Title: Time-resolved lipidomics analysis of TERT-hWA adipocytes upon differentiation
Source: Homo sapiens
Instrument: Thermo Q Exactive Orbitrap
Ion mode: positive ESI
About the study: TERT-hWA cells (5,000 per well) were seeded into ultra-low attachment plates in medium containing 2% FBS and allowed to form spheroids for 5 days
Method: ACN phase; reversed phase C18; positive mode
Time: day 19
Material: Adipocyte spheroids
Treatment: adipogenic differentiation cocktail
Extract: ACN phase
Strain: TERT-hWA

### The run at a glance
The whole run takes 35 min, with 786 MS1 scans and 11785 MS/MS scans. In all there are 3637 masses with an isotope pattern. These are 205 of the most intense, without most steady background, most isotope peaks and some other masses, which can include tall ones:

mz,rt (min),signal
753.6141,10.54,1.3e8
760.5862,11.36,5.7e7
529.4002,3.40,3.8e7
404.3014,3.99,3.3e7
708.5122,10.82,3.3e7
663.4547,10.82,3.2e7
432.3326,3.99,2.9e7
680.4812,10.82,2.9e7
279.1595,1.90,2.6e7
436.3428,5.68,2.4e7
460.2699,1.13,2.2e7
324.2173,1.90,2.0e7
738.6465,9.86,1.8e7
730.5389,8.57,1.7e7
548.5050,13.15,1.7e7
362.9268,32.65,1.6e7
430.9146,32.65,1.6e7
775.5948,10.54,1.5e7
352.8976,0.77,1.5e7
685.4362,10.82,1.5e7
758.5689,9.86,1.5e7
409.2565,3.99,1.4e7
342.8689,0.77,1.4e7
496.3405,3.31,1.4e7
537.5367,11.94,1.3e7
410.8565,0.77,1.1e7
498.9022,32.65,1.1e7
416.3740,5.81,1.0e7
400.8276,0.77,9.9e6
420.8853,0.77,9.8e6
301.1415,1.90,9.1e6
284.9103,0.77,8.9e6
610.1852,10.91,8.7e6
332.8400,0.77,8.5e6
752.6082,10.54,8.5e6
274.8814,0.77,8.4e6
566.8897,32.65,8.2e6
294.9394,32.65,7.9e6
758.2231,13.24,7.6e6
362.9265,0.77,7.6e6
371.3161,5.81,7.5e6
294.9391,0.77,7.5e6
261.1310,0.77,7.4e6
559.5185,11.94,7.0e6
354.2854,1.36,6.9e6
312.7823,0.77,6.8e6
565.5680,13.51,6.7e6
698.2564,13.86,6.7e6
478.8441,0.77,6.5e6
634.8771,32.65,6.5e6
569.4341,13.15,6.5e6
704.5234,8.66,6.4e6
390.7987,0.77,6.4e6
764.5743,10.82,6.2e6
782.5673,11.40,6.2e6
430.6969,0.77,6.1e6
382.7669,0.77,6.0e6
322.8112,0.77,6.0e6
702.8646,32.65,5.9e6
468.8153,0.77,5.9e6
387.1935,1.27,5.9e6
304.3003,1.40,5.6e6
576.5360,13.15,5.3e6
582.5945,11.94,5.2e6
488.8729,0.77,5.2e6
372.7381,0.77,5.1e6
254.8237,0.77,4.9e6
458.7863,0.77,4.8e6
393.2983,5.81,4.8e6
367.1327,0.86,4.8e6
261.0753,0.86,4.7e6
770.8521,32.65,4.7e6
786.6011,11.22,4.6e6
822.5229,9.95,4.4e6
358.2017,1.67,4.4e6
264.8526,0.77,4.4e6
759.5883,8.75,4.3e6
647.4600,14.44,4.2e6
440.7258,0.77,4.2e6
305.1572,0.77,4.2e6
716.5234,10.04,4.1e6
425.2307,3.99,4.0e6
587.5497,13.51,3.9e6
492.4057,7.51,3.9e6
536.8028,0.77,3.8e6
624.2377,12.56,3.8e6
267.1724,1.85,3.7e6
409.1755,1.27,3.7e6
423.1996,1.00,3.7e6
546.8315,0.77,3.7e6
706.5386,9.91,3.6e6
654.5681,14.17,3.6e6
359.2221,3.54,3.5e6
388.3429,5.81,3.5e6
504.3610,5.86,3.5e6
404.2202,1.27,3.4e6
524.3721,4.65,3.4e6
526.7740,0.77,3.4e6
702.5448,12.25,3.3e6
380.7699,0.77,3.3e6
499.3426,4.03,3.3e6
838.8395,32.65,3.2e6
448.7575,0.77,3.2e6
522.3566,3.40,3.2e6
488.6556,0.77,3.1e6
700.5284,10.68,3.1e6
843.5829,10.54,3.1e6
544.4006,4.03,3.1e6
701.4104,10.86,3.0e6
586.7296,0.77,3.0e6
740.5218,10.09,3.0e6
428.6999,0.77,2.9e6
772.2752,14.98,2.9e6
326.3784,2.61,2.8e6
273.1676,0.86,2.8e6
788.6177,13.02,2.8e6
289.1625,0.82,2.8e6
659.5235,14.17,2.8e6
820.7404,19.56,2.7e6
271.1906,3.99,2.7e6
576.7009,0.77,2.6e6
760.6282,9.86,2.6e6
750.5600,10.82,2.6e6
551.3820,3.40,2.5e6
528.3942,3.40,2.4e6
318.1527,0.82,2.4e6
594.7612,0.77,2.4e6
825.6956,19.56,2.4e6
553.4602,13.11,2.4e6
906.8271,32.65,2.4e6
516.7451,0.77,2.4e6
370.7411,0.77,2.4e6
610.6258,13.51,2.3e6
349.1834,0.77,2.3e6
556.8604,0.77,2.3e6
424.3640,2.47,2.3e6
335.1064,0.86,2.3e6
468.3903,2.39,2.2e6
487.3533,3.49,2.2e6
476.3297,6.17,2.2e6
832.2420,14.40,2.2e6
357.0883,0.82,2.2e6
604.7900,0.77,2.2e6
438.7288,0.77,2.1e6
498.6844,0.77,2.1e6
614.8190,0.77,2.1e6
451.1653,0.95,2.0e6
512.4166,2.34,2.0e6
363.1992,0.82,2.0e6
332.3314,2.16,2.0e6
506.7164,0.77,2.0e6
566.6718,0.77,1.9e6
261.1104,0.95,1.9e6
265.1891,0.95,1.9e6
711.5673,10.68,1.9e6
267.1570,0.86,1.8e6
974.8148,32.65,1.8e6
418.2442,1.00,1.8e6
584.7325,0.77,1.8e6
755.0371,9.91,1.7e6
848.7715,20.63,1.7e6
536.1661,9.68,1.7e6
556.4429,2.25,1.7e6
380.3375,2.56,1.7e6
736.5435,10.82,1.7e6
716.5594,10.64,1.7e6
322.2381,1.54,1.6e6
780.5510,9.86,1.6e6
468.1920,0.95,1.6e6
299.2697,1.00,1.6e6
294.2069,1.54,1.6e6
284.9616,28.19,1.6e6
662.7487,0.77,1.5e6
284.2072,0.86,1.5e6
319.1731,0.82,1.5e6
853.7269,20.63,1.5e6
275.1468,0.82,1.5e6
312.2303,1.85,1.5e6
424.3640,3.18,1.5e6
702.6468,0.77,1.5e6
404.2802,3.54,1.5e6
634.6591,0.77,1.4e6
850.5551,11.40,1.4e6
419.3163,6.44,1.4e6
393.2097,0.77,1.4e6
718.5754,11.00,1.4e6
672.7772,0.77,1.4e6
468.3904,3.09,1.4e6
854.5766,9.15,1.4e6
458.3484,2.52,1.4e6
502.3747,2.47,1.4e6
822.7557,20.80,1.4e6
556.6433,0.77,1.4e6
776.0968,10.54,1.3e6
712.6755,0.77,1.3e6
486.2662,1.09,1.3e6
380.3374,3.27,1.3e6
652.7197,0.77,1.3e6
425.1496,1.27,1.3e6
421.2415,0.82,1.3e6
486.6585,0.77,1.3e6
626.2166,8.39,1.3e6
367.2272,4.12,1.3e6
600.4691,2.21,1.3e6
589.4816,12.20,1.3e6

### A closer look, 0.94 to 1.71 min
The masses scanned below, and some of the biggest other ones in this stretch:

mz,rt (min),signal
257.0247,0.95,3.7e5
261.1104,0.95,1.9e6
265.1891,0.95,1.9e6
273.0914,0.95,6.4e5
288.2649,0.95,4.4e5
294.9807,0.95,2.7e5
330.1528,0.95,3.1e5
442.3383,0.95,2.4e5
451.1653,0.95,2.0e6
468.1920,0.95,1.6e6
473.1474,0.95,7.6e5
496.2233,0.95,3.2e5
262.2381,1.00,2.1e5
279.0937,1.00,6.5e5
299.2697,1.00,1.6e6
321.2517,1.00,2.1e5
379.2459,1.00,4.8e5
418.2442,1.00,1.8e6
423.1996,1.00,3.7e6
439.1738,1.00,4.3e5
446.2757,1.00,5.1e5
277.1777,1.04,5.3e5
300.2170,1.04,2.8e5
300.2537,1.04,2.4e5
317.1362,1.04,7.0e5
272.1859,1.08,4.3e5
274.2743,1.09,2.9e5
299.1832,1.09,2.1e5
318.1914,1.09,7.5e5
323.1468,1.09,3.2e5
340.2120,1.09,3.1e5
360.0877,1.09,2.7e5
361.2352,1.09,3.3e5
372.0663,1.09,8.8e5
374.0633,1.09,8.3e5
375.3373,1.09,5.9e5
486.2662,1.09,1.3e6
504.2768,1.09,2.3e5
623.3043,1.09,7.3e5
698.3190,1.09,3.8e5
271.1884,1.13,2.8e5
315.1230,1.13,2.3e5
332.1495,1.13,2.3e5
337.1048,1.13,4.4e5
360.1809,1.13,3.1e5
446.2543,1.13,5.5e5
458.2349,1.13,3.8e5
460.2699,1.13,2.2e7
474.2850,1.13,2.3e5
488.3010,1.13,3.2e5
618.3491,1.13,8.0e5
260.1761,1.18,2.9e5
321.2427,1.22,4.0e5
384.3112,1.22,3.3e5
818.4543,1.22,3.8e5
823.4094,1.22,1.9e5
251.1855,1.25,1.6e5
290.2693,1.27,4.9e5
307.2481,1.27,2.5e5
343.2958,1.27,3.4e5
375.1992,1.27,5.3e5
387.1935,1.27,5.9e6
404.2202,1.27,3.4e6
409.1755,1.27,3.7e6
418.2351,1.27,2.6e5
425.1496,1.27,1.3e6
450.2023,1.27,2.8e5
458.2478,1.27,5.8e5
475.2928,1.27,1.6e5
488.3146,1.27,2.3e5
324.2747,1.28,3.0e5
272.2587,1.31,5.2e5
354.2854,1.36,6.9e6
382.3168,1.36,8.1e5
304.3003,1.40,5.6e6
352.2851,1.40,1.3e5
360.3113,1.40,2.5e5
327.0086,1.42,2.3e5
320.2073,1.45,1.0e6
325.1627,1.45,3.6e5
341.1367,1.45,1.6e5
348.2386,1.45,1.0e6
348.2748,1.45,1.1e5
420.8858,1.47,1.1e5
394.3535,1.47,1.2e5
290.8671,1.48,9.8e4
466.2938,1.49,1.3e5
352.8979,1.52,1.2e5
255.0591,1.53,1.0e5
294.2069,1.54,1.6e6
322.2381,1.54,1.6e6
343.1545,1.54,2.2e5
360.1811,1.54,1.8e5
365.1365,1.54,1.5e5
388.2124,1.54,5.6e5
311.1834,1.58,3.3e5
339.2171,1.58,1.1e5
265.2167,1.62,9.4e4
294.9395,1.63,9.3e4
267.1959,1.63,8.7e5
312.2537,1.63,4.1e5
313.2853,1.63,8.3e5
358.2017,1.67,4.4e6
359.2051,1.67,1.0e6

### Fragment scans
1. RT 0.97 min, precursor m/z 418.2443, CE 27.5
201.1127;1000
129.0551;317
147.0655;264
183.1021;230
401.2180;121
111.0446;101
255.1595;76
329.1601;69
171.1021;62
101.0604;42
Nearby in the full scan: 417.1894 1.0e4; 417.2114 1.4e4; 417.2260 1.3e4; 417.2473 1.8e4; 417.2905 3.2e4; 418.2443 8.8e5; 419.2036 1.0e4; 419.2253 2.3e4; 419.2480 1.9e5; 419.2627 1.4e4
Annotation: Ion formula C20H36NO8+; adduct and structure open. Estimated probability 1.00.
Peaks: m/z 401.2180 C20H33O8+ (NH3 lost) | m/z 329.1601 C16H25O7+ (C4H11NO lost) | m/z 255.1595 C14H23O4+ | m/z 201.1127 C10H17O4+ | m/z 183.1021 C10H15O3+ | m/z 171.1021 C9H15O3+ | m/z 147.0655 C6H11O4+ | m/z 129.0551 C6H9O3+ | m/z 111.0446 C6H7O2+ | m/z 101.0604 C5H9O2+

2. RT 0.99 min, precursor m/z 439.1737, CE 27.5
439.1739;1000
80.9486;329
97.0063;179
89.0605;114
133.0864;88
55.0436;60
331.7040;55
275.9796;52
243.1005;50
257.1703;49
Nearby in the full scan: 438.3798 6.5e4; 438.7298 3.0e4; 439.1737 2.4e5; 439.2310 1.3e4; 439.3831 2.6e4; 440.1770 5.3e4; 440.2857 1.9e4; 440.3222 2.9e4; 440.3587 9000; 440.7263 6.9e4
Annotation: Elutes with scan 1, and the two masses fit one molecule, C20H32O8, as [M+NH4]+ there and [M+K]+ here. The ion is then C20H32KO8+.

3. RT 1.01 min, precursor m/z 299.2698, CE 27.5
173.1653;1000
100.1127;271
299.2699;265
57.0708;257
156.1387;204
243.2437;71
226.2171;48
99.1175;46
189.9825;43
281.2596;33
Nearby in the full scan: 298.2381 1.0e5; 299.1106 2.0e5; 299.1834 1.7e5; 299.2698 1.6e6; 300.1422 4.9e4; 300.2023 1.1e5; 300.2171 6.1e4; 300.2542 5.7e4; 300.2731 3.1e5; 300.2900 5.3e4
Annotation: Ion formula C17H35N2O2+; adduct and structure open. Estimated probability 1.00.
Peaks: m/z 299.2699 precursor | m/z 243.2437 C14H31N2O+ (C3H4O lost) | m/z 226.2171 C14H28NO+ (C3H7NO lost) | m/z 173.1653 C9H21N2O+ | m/z 156.1387 C9H18NO+ | m/z 100.1127 C6H14N+ | m/z 99.1175 C7H15+ | m/z 57.0708 C4H9+

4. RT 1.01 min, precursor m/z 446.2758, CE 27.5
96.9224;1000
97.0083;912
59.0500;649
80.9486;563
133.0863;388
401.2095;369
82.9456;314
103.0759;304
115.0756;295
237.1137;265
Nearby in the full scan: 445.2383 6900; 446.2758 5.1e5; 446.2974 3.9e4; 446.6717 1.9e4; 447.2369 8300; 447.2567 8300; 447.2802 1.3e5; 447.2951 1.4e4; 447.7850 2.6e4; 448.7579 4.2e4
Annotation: Low-mass fragments fit 133.0863 C6H13O3+, 115.0756 C6H11O2+, 103.0759 C5H11O2+.

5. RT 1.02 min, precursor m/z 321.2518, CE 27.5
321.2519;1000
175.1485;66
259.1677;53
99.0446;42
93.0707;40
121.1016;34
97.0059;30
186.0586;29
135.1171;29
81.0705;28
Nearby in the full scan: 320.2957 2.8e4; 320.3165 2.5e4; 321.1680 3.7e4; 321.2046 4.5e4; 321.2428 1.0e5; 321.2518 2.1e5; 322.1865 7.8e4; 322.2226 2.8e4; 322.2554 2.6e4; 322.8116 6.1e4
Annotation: Likely formula C17H34N2O2 ([M+Na]+, ion C17H34N2NaO2+). Another ion of the same compound would help confirm this. Estimated probability 0.91.
Peaks: m/z 321.2519 precursor | m/z 175.1485 C13H19+ | m/z 135.1171 C10H15+ | m/z 121.1016 C9H13+ | m/z 99.0446 C5H7O2+ | m/z 93.0707 C7H9+ | m/z 81.0705 C6H9+

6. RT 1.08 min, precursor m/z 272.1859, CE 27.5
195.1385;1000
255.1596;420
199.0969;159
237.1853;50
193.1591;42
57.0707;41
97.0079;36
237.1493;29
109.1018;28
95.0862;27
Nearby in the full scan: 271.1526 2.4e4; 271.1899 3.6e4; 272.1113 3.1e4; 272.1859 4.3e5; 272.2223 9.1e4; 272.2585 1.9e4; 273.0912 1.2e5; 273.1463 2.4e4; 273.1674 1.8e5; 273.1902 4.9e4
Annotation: Ion formula C14H26NO4+; adduct and structure open. Estimated probability 0.99.
Peaks: m/z 255.1596 C14H23O4+ (NH3 lost) | m/z 199.0969 C10H15O4+ (C4H11N lost) | m/z 195.1385 C12H19O2+ (C2H7NO2 lost) | m/z 193.1591 C13H21O+ (CH5NO3 lost) | m/z 57.0707 C4H9+

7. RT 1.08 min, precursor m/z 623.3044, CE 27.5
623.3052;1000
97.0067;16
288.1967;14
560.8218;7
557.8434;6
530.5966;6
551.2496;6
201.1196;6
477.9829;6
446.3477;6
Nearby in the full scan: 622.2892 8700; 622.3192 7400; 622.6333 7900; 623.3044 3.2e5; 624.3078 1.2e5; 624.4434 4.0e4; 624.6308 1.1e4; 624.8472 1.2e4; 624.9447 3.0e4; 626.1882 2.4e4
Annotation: Ion formula C30H48NaO12+; adduct and structure open. Another ion of the same compound would help confirm this.

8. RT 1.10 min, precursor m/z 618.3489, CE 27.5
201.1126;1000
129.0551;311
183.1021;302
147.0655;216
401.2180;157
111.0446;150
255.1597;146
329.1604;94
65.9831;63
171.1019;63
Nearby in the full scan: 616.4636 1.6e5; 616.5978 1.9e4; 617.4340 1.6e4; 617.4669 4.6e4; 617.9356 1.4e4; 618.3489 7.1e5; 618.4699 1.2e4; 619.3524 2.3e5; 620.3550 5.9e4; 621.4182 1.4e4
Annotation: Likely (AA-BD)3 cyclic, O=C1CCCCC(=O)OCCCCOC(=O)CCCCC(=O)OCCCCOC(=O)CCCCC(=O)OCCCCO1 (C30H48O12, [M+NH4]+). Estimated probability 0.81. Class: Carboxylic acids and derivatives.
Candidates for C30H48O12 [M+NH4]+, with the chance of each: (AA-BD)3 cyclic, O=C1CCCCC(=O)OCCCCOC(=O)CCCCC(=O)OCCCCOC(=O)CCCCC(=O)OCCCCO1 0.81 | something else 0.19
Peaks: m/z 401.2180 C20H33O8+ | m/z 329.1604 C16H25O7+ | m/z 255.1597 C14H23O4+ | m/z 201.1126 C10H17O4+ | m/z 183.1021 C10H15O3+ | m/z 171.1019 C9H15O3+ | m/z 147.0655 C6H11O4+ | m/z 129.0551 C6H9O3+ | m/z 111.0446 C6H7O2+

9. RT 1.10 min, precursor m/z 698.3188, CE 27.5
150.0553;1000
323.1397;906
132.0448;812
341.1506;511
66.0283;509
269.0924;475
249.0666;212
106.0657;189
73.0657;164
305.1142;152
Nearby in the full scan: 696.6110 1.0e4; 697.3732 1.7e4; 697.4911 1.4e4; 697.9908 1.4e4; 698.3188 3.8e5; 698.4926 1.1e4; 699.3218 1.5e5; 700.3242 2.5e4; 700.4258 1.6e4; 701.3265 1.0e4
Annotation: Low-mass fragments fit 106.0657 C7H8N+.

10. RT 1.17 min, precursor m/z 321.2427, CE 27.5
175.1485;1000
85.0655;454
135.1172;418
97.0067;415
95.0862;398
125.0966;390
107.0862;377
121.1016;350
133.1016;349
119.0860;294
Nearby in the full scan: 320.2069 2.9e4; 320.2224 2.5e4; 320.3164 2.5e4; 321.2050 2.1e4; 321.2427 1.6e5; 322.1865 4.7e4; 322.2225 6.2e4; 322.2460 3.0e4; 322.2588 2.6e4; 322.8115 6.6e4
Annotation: Ion formula C20H33O3+; adduct and structure open. Estimated probability 1.00.
Peaks: m/z 175.1485 C13H19+ | m/z 135.1172 C10H15+ | m/z 133.1016 C10H13+ | m/z 125.0966 C8H13O+ | m/z 121.1016 C9H13+ | m/z 119.0860 C9H11+ | m/z 107.0862 C8H11+ | m/z 95.0862 C7H11+ | m/z 85.0655 C5H9O+

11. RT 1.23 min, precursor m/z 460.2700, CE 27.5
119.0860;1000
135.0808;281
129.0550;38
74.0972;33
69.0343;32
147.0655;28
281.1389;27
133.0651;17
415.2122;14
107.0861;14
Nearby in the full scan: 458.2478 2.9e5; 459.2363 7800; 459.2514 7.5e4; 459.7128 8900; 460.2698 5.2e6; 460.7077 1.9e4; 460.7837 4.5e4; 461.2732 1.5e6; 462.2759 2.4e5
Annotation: Level 4: C26H38NO6+.
Peaks: m/z 135.0808 C9H11O+ | m/z 119.0860 C9H11+

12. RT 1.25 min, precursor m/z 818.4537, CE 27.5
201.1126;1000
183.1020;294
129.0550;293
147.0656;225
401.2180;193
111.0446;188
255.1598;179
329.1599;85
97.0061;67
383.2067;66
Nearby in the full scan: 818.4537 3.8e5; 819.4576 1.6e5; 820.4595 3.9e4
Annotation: [M+NH4]+ of C40H64O16; best candidate, uncertain: O=C1CCCCC(=O)OCCCCOC(=O)CCCCC(=O)OCCCCOC(=O)CCCCC(=O)OCCCCOC(=O)CCCCC(=O)OCCCCO1. Estimated probability 0.59.
Candidates for C40H64O16 [M+NH4]+, with the chance of each: O=C1CCCCC(=O)OCCCCOC(=O)CCCCC(=O)OCCCCOC(=O)CCCCC(=O)OCCCCOC(=O)CCCCC(=O)OCCCCO1 0.59 | something else 0.41
Peaks: m/z 401.2180 C20H33O8+ | m/z 383.2067 C20H31O7+ | m/z 329.1599 C16H25O7+ | m/z 255.1598 C14H23O4+ | m/z 201.1126 C10H17O4+ | m/z 183.1020 C10H15O3+ | m/z 147.0656 C6H11O4+ | m/z 129.0550 C6H9O3+ | m/z 111.0446 C6H7O2+

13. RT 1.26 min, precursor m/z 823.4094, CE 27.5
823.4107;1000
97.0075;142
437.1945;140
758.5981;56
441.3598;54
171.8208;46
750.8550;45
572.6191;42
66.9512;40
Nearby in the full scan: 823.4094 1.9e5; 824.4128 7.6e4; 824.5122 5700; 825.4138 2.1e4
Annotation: Elutes with scan 12, and together they fit one molecule, C40H64O16, as [M+NH4]+ there and [M+Na]+ here. That would make the ion C40H64NaO16+.

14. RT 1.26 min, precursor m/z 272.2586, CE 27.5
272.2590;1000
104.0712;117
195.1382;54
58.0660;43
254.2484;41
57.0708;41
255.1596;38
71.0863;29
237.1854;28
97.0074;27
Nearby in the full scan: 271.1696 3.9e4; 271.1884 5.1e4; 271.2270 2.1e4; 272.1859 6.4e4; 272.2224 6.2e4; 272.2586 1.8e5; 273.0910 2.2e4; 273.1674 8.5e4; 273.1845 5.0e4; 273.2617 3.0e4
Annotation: Ion formula C16H34NO2+; adduct and structure open. Estimated probability 0.98.
Candidates for C16H33NO2 [M+H]+, with the chance of each: 2-(Dodecyldimethylammonio)acetate, CCCCCCCCCCCC[N+](C)(C)CC(=O)[O-] 0.10 | something else 0.90
Peaks: m/z 272.2590 precursor | m/z 254.2484 C16H32NO+ (H2O lost) | m/z 104.0712 C4H10NO2+ | m/z 71.0863 C5H11+ | m/z 58.0660 C3H8N+ | m/z 57.0708 C4H9+

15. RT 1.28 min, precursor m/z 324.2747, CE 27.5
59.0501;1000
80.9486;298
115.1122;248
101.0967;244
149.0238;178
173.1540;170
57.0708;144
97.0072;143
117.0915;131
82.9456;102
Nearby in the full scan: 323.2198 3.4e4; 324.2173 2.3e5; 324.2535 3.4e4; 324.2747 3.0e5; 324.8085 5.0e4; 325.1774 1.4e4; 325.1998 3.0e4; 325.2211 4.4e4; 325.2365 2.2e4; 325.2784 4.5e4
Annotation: Likely formula C16H34O5 ([M+NH4]+, ion C16H38NO5+). Estimated probability 0.94.
Candidates for C16H34O5 [M+NH4]+, with the chance of each: 3-[3-[3-(3-butoxypropoxy)propoxy]propoxy]propan-1-ol, CCCCOCCCOCCCOCCCOCCCO 0.34 | CCCCOCC(C)OCC(C)OCC(C)OCC(C)O 0.21 | 2-[2-[2-(2-butoxypropoxy)propoxy]propoxy]propan-1-ol, CCCCOC(C)COC(C)COC(C)COC(C)CO 0.04 | something else 0.41
Peaks: m/z 173.1540 C10H21O2+ | m/z 117.0915 C6H13O2+ | m/z 115.1122 C7H15O+ | m/z 101.0967 C6H13O+ | m/z 59.0501 C3H7O+ | m/z 57.0708 C4H9+

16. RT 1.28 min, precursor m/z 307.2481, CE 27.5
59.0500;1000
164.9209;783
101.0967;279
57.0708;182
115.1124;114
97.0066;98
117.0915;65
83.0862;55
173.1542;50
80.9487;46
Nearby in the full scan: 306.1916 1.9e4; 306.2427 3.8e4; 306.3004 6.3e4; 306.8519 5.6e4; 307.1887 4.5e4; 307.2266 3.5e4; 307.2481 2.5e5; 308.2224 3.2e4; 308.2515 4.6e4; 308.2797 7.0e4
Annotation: Likely formula C16H34O5 ([M+H]+, ion C16H35O5+). Estimated probability 0.99.
Candidates for C16H34O5 [M+H]+, with the chance of each: CCCCOCC(C)OCC(C)OCC(C)OCC(C)O 0.16 | 3-[3-[3-(3-butoxypropoxy)propoxy]propoxy]propan-1-ol, CCCCOCCCOCCCOCCCOCCCO 0.15 | 2-[2-[2-(2-butoxypropoxy)propoxy]propoxy]propan-1-ol, CCCCOC(C)COC(C)COC(C)COC(C)CO 0.04 | something else 0.65
Peaks: m/z 173.1542 C10H21O2+ | m/z 117.0915 C6H13O2+ | m/z 115.1124 C7H15O+ | m/z 101.0967 C6H13O+ | m/z 83.0862 C6H11+ | m/z 59.0500 C3H7O+ | m/z 57.0708 C4H9+

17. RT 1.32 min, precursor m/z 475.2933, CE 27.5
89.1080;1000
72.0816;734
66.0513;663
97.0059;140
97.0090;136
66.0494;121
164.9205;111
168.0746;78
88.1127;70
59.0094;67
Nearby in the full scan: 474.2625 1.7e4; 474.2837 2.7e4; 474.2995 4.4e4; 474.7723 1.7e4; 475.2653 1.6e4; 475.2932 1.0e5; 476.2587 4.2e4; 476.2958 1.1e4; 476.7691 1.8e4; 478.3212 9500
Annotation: Low-mass fragments fit 89.1080 C4H13N2+, 88.1127 C5H14N+.

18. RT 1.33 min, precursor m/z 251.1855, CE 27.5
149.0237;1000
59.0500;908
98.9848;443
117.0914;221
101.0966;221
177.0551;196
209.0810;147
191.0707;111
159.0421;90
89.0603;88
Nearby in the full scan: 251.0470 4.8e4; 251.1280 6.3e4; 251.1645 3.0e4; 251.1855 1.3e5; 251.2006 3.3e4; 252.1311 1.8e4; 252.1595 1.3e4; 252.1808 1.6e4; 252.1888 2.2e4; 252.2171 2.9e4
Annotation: Best ion formula, uncertain: C12H27O5+. This scan alone may not settle the call. The spectrum may be mixed.

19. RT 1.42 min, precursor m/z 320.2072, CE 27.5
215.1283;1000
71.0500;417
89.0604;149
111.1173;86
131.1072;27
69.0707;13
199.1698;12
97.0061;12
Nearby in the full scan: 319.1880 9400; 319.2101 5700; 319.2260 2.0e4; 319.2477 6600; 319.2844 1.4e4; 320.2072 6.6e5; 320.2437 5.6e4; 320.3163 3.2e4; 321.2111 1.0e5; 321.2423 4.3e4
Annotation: Likely Tributyrin (C4:0), CCCC(=O)OCC(COC(=O)CCC)OC(=O)CCC (C15H26O6, [M+NH4]+). Estimated probability 0.80.
Candidates for C15H26O6 [M+NH4]+, with the chance of each: Tributyrin (C4:0), CCCC(=O)OCC(COC(=O)CCC)OC(=O)CCC 0.80 | 2,3-bis(2-methylpropanoyloxy)propyl 2-methylpropanoate, CC(C)C(=O)OCC(COC(=O)C(C)C)OC(=O)C(C)C 0.04 | something else 0.16
Peaks: m/z 215.1283 C11H19O4+ | m/z 111.1173 C8H15+ | m/z 89.0604 C4H9O2+ (piece *OC(=O)CCC) | m/z 71.0500 C4H7O+ (piece *C(=O)CCC)

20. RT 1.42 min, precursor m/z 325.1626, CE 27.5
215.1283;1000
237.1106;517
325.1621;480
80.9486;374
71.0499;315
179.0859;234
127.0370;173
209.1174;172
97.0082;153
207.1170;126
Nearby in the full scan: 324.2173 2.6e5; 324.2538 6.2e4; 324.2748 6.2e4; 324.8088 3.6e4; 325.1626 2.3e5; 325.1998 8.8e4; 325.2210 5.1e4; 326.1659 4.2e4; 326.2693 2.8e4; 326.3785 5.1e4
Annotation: Appears at about the same time as scan 19, and together they fit one molecule, C15H26O6, as [M+NH4]+ there and [M+Na]+ here. Likely Tributyrin (C4:0), CCCC(=O)OCC(COC(=O)CCC)OC(=O)CCC (C15H26O6, [M+Na]+). Estimated probability 0.82. Class: Glycerolipids. The spectrum may be mixed.
Candidates for C15H26O6 [M+Na]+, with the chance of each: Tributyrin (C4:0), CCCC(=O)OCC(COC(=O)CCC)OC(=O)CCC 0.82 | 1,1-di(butanoyloxy)propyl butanoate, CCCC(=O)OC(CC)(OC(=O)CCC)OC(=O)CCC 0.04 | 2,3-bis(2-methylpropanoyloxy)propyl 2-methylpropanoate, CC(C)C(=O)OCC(COC(=O)C(C)C)OC(=O)C(C)C 0.03 | something else 0.11
Peaks: m/z 325.1621 precursor | m/z 237.1106 C11H18NaO4+ (C4H8O2 lost) | m/z 215.1283 C11H19O4+ | m/z 209.1174 C12H17O3+ | m/z 127.0370 C4H8NaO3+ | m/z 71.0499 C4H7O+ (piece *C(=O)CCC)

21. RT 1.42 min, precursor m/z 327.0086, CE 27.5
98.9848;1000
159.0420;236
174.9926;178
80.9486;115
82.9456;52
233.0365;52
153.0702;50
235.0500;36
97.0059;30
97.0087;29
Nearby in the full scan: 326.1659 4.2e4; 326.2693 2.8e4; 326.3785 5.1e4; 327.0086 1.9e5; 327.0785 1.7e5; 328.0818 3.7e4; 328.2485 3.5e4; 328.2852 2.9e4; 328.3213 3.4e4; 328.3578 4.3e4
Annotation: Best ion formula, uncertain: C9H19Cl3O4P+. The spectrum may be mixed.

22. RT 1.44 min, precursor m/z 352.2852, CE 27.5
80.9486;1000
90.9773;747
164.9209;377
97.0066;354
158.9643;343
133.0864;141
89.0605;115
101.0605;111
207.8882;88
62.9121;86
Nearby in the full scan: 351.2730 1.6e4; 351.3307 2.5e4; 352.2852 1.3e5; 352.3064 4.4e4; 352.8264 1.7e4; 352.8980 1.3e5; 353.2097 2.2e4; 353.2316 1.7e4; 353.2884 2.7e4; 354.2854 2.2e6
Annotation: Low-mass fragments fit 133.0864 C6H13O3+, 101.0605 C5H9O2+.

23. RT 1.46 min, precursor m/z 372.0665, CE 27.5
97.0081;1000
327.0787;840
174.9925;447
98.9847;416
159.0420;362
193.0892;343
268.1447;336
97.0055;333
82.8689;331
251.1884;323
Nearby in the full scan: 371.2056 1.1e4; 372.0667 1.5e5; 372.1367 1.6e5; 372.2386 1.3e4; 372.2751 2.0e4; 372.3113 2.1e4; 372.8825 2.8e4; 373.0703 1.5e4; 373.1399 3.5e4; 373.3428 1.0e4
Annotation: Reads as inorganic or metal-containing ion. This scan alone may not settle the call. Estimated probability 0.78. The spectrum may be mixed.

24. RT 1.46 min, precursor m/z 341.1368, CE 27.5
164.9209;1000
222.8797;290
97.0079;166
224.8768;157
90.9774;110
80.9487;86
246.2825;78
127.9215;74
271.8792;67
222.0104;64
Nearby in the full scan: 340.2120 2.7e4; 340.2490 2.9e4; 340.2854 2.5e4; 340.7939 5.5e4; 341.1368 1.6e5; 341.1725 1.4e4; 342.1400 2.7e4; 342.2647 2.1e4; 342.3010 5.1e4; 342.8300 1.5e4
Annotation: Comes out with scan 19, and the two masses fit one molecule, C15H26O6, as [M+NH4]+ there and [M+K]+ here. So this ion is probably C15H26KO6+.

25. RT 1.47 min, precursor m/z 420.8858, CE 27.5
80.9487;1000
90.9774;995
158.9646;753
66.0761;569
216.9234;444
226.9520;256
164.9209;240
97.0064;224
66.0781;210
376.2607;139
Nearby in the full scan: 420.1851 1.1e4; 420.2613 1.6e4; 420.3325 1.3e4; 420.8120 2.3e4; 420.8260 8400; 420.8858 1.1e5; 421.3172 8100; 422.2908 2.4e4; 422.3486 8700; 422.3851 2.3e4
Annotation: Reads as inorganic or metal-containing ion. Estimated probability 0.80.

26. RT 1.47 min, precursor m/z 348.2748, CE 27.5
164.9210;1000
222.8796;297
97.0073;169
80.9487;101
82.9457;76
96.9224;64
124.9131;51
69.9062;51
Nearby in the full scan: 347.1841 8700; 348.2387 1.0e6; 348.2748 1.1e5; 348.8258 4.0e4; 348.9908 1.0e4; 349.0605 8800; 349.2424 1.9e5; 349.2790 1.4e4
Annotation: Best ion formula, uncertain: C18H38NO5+. Another ion of the same compound would help confirm this. Some main peaks are unassigned, so the spectrum may be mixed. The spectrum may be mixed.

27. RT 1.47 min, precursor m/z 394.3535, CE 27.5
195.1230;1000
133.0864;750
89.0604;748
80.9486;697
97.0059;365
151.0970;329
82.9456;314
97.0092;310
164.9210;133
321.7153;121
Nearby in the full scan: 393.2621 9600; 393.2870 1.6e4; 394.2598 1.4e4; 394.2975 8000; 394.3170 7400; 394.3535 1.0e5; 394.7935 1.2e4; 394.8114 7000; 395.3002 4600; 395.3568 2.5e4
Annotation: Best ion formula, uncertain: C21H48NO5+. The call may need more than this one scan. Estimated probability 0.78.
Candidates for C21H44O5 [M+NH4]+, with the chance of each: 2-[2-[2-(2-tridecoxyethoxy)ethoxy]ethoxy]ethanol, CCCCCCCCCCCCCOCCOCCOCCOCCO 0.16 | CCCCCCCCCCCC(C)OCCOCCOCCOCCO (in silico) 0.03 | something else 0.81
Peaks: m/z 195.1230 C8H19O5+ | m/z 151.0970 C6H15O4+

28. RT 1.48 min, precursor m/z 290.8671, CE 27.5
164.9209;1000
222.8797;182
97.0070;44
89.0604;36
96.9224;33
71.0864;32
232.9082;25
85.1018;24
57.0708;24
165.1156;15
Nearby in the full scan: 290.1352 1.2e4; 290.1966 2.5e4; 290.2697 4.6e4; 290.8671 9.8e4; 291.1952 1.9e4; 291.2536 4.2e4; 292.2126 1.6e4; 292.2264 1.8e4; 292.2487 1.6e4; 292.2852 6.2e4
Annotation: Reads as inorganic or metal-containing ion. Estimated probability 0.80. The spectrum may be mixed.

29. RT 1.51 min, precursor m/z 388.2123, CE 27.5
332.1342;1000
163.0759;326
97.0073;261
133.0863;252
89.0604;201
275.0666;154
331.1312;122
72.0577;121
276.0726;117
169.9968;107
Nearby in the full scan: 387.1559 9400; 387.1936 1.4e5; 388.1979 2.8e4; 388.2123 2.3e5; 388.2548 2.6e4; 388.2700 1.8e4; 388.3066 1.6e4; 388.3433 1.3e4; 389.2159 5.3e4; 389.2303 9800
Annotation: Best ion formula, uncertain: C22H30NO5+. The call may need more than this one scan. Some main peaks are unassigned, so the spectrum may be mixed.

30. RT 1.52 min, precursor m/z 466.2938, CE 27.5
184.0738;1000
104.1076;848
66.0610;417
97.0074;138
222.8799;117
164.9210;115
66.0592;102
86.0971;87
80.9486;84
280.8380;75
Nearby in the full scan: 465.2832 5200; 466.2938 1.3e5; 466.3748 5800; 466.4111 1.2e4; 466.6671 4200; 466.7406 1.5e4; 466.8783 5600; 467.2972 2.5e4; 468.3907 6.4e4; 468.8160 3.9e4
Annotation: [M+H]+ of LPC 14:1, C22H44NO7P (rule-based lipid annotation).
Peaks: m/z 184.0738 C5H15NO4P+ | m/z 104.1076 C5H14NO+ | m/z 86.0971 C5H12N+

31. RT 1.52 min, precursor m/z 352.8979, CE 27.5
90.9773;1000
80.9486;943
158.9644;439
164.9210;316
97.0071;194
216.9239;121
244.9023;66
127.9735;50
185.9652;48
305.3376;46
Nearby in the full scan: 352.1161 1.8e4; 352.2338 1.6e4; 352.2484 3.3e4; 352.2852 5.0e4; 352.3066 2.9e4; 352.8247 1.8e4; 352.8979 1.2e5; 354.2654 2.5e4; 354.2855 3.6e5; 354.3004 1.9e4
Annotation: Reads as inorganic or metal-containing ion. Estimated probability 0.80. The spectrum may be mixed.

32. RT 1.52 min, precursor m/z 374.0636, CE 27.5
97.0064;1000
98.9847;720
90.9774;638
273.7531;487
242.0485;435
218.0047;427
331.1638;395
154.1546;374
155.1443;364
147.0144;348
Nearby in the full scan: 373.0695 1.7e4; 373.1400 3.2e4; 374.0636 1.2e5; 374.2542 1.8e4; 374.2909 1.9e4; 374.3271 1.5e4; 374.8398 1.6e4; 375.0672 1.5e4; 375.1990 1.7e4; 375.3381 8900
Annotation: Reads as inorganic or metal-containing ion. This scan alone may not settle the call. Estimated probability 0.78.

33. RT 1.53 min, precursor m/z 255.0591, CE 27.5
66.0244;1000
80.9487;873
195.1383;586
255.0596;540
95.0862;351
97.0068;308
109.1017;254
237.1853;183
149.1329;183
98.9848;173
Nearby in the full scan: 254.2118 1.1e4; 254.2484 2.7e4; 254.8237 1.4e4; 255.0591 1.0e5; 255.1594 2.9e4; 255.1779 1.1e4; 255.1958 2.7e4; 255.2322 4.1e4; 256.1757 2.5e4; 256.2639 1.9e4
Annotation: No confident match or formula. The spectrum may be mixed.

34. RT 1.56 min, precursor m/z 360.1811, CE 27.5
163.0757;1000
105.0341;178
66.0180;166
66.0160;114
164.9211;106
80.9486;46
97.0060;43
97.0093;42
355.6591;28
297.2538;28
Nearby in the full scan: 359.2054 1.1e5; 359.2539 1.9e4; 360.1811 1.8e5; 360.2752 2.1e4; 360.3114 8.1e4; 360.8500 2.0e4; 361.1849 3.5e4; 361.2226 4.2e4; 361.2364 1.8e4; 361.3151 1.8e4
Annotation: Best ion formula, uncertain: C20H26NO5+. Estimated probability 0.79.
Candidates for C20H22O5 [M+NH4]+, with the chance of each: Di(propylene glycol) dibenzoate, CC(COCC(C)OC(=O)c1ccccc1)OC(=O)c1ccccc1 0.17 | something else 0.83
Peaks: m/z 163.0757 C10H11O2+ | m/z 105.0341 C7H5O+

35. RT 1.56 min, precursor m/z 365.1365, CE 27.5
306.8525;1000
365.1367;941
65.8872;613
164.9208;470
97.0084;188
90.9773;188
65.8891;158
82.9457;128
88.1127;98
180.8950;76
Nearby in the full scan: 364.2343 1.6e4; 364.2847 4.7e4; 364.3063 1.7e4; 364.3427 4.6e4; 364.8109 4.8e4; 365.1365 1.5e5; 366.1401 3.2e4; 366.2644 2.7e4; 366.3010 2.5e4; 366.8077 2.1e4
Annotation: Appears at about the same time as scan 34, and the two masses fit one molecule, C20H22O5, as [M+NH4]+ there and [M+Na]+ here. That would make the ion C20H22NaO5+.

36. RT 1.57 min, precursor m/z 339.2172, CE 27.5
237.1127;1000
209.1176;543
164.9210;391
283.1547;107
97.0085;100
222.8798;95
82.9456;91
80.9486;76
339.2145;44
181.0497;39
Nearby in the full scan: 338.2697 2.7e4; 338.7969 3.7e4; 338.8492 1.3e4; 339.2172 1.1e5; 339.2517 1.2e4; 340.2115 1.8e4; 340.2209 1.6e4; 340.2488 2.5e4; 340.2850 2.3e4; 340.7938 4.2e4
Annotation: Best ion formula, uncertain: C19H31O5+. Estimated probability 0.51.
Peaks: m/z 339.2145 precursor | m/z 283.1547 C15H23O5+ (C4H8 lost) | m/z 237.1127 C13H17O4+ | m/z 209.1176 C12H17O3+

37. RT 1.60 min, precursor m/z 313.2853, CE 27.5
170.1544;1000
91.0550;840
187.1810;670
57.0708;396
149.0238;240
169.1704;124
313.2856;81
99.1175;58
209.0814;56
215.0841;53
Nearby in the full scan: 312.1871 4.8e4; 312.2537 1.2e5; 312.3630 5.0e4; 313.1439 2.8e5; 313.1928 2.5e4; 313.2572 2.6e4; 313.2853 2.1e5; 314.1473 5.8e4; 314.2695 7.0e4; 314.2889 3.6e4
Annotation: Likely formula C18H36N2O2 ([M+H]+, ion C18H37N2O2+). Estimated probability 0.98.
Peaks: m/z 313.2856 precursor | m/z 187.1810 C10H23N2O+ | m/z 170.1544 C10H20NO+ | m/z 169.1704 C10H21N2+ | m/z 99.1175 C7H15+ | m/z 91.0550 C7H7+ | m/z 57.0708 C4H9+

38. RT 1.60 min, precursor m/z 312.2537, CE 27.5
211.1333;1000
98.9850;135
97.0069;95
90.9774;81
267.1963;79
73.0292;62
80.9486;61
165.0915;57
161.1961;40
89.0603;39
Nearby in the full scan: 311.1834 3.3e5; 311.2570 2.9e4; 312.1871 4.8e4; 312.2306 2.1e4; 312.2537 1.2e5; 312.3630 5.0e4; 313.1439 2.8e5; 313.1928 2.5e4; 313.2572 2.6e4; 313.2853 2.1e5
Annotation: Likely formula C18H30O3 ([M+NH4]+, ion C18H34NO3+). Estimated probability 0.72. The spectrum may be mixed.
Peaks: m/z 267.1963 C16H27O3+ (C2H7N lost) | m/z 211.1333 C12H19O3+ | m/z 165.0915 C10H13O2+ | m/z 73.0292 C3H5O2+

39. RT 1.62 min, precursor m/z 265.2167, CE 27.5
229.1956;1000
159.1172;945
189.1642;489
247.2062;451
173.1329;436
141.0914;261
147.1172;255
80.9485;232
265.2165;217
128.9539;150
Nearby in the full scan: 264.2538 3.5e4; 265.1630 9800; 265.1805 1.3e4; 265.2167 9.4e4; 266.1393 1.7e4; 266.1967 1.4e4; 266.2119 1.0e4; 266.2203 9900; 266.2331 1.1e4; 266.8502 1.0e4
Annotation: Ion formula C17H29O2+; adduct and structure open. Estimated probability 0.99.
Peaks: m/z 265.2165 precursor | m/z 247.2062 C17H27O+ (H2O lost) | m/z 229.1956 C17H25+ (2 H2O lost) | m/z 189.1642 C14H21+ (C3H8O2 lost) | m/z 147.1172 C11H15+ | m/z 141.0914 C8H13O2+

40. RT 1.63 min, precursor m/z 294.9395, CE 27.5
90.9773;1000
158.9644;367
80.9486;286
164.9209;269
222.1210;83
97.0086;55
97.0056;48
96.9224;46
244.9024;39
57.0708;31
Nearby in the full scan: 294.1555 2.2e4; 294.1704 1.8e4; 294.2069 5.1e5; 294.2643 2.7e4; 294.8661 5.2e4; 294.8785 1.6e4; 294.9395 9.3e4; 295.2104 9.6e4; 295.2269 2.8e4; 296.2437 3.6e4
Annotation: Reads as salt cluster ion. Estimated probability 0.80. The spectrum may be mixed.

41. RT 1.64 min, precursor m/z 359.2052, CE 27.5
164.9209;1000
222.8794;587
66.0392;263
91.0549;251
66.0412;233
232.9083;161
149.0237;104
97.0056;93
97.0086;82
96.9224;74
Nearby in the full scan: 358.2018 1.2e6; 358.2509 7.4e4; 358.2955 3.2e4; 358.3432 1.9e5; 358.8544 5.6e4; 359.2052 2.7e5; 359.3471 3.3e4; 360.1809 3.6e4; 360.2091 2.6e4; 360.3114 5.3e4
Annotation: Ion formula C21H28NO4+; adduct and structure open. The selected precursor is its M+1 isotope peak.

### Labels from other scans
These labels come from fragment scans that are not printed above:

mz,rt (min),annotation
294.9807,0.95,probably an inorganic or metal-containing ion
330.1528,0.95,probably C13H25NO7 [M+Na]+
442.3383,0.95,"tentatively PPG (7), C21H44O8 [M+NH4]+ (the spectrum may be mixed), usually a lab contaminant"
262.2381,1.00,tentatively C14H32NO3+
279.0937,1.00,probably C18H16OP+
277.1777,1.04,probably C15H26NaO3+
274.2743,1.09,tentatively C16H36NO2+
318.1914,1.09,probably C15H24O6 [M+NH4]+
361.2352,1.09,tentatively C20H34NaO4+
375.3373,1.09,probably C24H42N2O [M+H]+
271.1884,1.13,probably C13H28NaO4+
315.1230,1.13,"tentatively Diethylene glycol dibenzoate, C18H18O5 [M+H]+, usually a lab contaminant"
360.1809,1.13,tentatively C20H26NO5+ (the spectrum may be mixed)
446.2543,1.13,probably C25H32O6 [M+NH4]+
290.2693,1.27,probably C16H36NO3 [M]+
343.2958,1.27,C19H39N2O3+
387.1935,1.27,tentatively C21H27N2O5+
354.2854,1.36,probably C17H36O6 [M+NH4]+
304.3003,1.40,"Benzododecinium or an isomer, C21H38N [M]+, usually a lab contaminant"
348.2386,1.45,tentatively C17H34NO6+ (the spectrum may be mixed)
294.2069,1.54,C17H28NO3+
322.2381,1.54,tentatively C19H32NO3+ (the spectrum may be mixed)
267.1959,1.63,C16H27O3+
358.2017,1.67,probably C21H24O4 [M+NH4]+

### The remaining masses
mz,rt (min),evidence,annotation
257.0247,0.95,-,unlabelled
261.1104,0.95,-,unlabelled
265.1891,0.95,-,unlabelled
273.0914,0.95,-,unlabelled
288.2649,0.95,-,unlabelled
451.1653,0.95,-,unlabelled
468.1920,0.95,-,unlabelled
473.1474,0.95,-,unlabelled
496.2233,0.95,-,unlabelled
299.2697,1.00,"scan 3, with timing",probably [M+H]+ of the molecule that gives 321.2517 (C17H34N2O2)
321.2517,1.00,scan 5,probably C17H34N2O2 [M+Na]+
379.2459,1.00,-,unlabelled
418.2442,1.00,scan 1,"C20H36NO8+, which with 423.1996 and 439.1738 fits [M+NH4]+ of C20H32O8"
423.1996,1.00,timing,probably [M+Na]+ of the molecule that gives 418.2442 (C20H32O8)
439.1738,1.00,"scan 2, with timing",probably [M+K]+ of the molecule that gives 418.2442 (C20H32O8)
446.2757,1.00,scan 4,unlabelled
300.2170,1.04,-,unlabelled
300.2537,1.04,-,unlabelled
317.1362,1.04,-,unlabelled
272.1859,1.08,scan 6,C14H26NO4+
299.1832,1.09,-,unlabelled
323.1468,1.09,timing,probably [M+Na]+ of the molecule that gives 318.1914 (C15H24O6)
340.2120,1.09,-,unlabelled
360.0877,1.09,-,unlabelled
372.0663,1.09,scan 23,probably an inorganic or metal-containing ion
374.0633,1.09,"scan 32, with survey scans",probably an isotope peak of 372.0663
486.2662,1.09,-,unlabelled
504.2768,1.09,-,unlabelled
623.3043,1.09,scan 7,probably C30H48NaO12+
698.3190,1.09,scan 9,unlabelled
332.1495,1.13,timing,"probably [M+NH4]+ of the molecule that gives 315.1230 (tentatively Diethylene glycol dibenzoate), usually a lab contaminant"
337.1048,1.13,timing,"probably [M+Na]+ of the molecule that gives 315.1230 (tentatively Diethylene glycol dibenzoate), usually a lab contaminant"
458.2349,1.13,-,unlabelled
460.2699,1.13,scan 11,C26H38NO6+
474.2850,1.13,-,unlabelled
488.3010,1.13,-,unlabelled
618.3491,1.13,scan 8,"likely (AA-BD)3 cyclic, C30H48O12 [M+NH4]+, usually a lab contaminant"
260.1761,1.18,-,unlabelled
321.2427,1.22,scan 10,C20H33O3+
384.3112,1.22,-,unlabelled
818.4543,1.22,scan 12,"tentatively O=C1CCCCC(=O)OCCCCOC(=O)CCCCC(=O)OCCCCOC(=O)CCCCC(=O)OCCCCOC(=O)CCCCC(=O)OCCCCO1, C40H64O16 [M+NH4]+, usually a lab contaminant"
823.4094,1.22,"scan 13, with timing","probably [M+Na]+ of the molecule that gives 818.4543 (C40H64O16), usually a lab contaminant"
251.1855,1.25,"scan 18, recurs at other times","tentatively C12H27O5+ (the spectrum may be mixed) (perhaps background, or a peak's tail)"
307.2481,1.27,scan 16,probably C16H34O5 [M+H]+
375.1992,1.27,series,"likely an ethoxylated polymer, in a series with steps of C2H4O"
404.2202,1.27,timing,probably [M+NH4]+ of the molecule that gives 387.1935 (tentatively C21H26N2O5)
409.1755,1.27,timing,probably [M+Na]+ of the molecule that gives 387.1935 (tentatively C21H26N2O5)
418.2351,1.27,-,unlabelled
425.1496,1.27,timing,probably [M+K]+ of the molecule that gives 387.1935 (tentatively C21H26N2O5)
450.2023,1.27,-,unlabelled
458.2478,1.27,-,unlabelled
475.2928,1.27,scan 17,unlabelled
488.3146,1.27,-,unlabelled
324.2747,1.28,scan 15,probably C16H34O5 [M+NH4]+
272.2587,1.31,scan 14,C16H34NO2+
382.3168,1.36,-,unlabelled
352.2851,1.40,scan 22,unlabelled
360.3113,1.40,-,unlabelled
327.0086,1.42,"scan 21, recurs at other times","tentatively C9H19Cl3O4P+ (the spectrum may be mixed) (perhaps background, or a peak's tail)"
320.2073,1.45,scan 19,"likely Tributyrin (C4:0), C15H26O6 [M+NH4]+"
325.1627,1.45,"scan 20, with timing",probably [M+Na]+ of the molecule that gives 320.2073 (likely Tributyrin (C4:0))
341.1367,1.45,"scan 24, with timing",probably [M+K]+ of the molecule that gives 320.2073 (likely Tributyrin (C4:0))
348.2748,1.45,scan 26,tentatively C18H38NO5+ (the spectrum may be mixed)
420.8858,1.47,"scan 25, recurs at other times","probably an inorganic or metal-containing ion (perhaps background, or a peak's tail)"
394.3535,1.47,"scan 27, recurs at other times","tentatively C21H48NO5+ (perhaps background, or a peak's tail)"
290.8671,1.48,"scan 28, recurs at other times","probably an inorganic or metal-containing ion (perhaps background, or a peak's tail)"
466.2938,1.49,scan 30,"LPC 14:1, C22H44NO7P [M+H]+"
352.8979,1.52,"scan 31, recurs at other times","probably an inorganic or metal-containing ion (perhaps background, or a peak's tail)"
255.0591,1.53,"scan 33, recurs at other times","unlabelled (perhaps background, or a peak's tail)"
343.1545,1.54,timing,probably [M+H]+ of the molecule that gives 360.1811 (tentatively C20H22O5)
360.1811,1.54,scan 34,"tentatively C20H26NO5+, which with 343.1545 and 365.1365 fits [M+NH4]+ of C20H22O5"
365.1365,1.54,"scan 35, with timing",probably [M+Na]+ of the molecule that gives 360.1811 (tentatively C20H22O5)
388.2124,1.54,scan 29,tentatively C22H30NO5+ (the spectrum may be mixed)
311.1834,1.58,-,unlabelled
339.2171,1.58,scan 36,tentatively C19H31O5+
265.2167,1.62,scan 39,C17H29O2+
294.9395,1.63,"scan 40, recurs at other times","probably a salt cluster ion (perhaps background, or a peak's tail)"
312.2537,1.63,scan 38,probably C18H30O3 [M+NH4]+ (the spectrum may be mixed)
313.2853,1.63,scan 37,probably C18H36N2O2 [M+H]+
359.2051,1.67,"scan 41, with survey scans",probably an isotope peak of 358.2017

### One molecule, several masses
- At 1.00 min, 2 masses probably come from one molecule, C17H34N2O2: 321.2517 [M+Na]+ and 299.2697 [M+H]+.
- At 1.00 min, 3 masses probably come from one molecule, C20H32O8: 418.2442 [M+NH4]+, 423.1996 [M+Na]+ and 439.1738 [M+K]+.
- At 1.09 min, 2 masses probably come from one molecule, C15H24O6: 318.1914 [M+NH4]+ and 323.1468 [M+Na]+.
- At 1.13 min, 3 masses probably come from one molecule, tentatively Diethylene glycol dibenzoate (C18H18O5), usually a lab contaminant: 315.1230 [M+H]+, 337.1048 [M+Na]+ and 332.1495 [M+NH4]+.
- At 1.22 min, 2 masses probably come from one molecule, tentatively O=C1CCCCC(=O)OCCCCOC(=O)CCCCC(=O)OCCCCOC(=O)CCCCC(=O)OCCCCOC(=O)CCCCC(=O)OCCCCO1 (C40H64O16), usually a lab contaminant: 818.4543 [M+NH4]+ and 823.4094 [M+Na]+.
- At 1.27 min, 4 masses probably come from one molecule, C21H26N2O5: 387.1935 [M+H]+, 409.1755 [M+Na]+, 404.2202 [M+NH4]+ and 425.1496 [M+K]+.
- At 1.45 min, 3 masses probably come from one molecule, likely Tributyrin (C4:0) (C15H26O6): 320.2073 [M+NH4]+, 325.1627 [M+Na]+ and 341.1367 [M+K]+.
- At 1.54 min, 3 masses probably come from one molecule, C20H22O5: 360.1811 [M+NH4]+, 343.1545 [M+H]+ and 365.1365 [M+Na]+.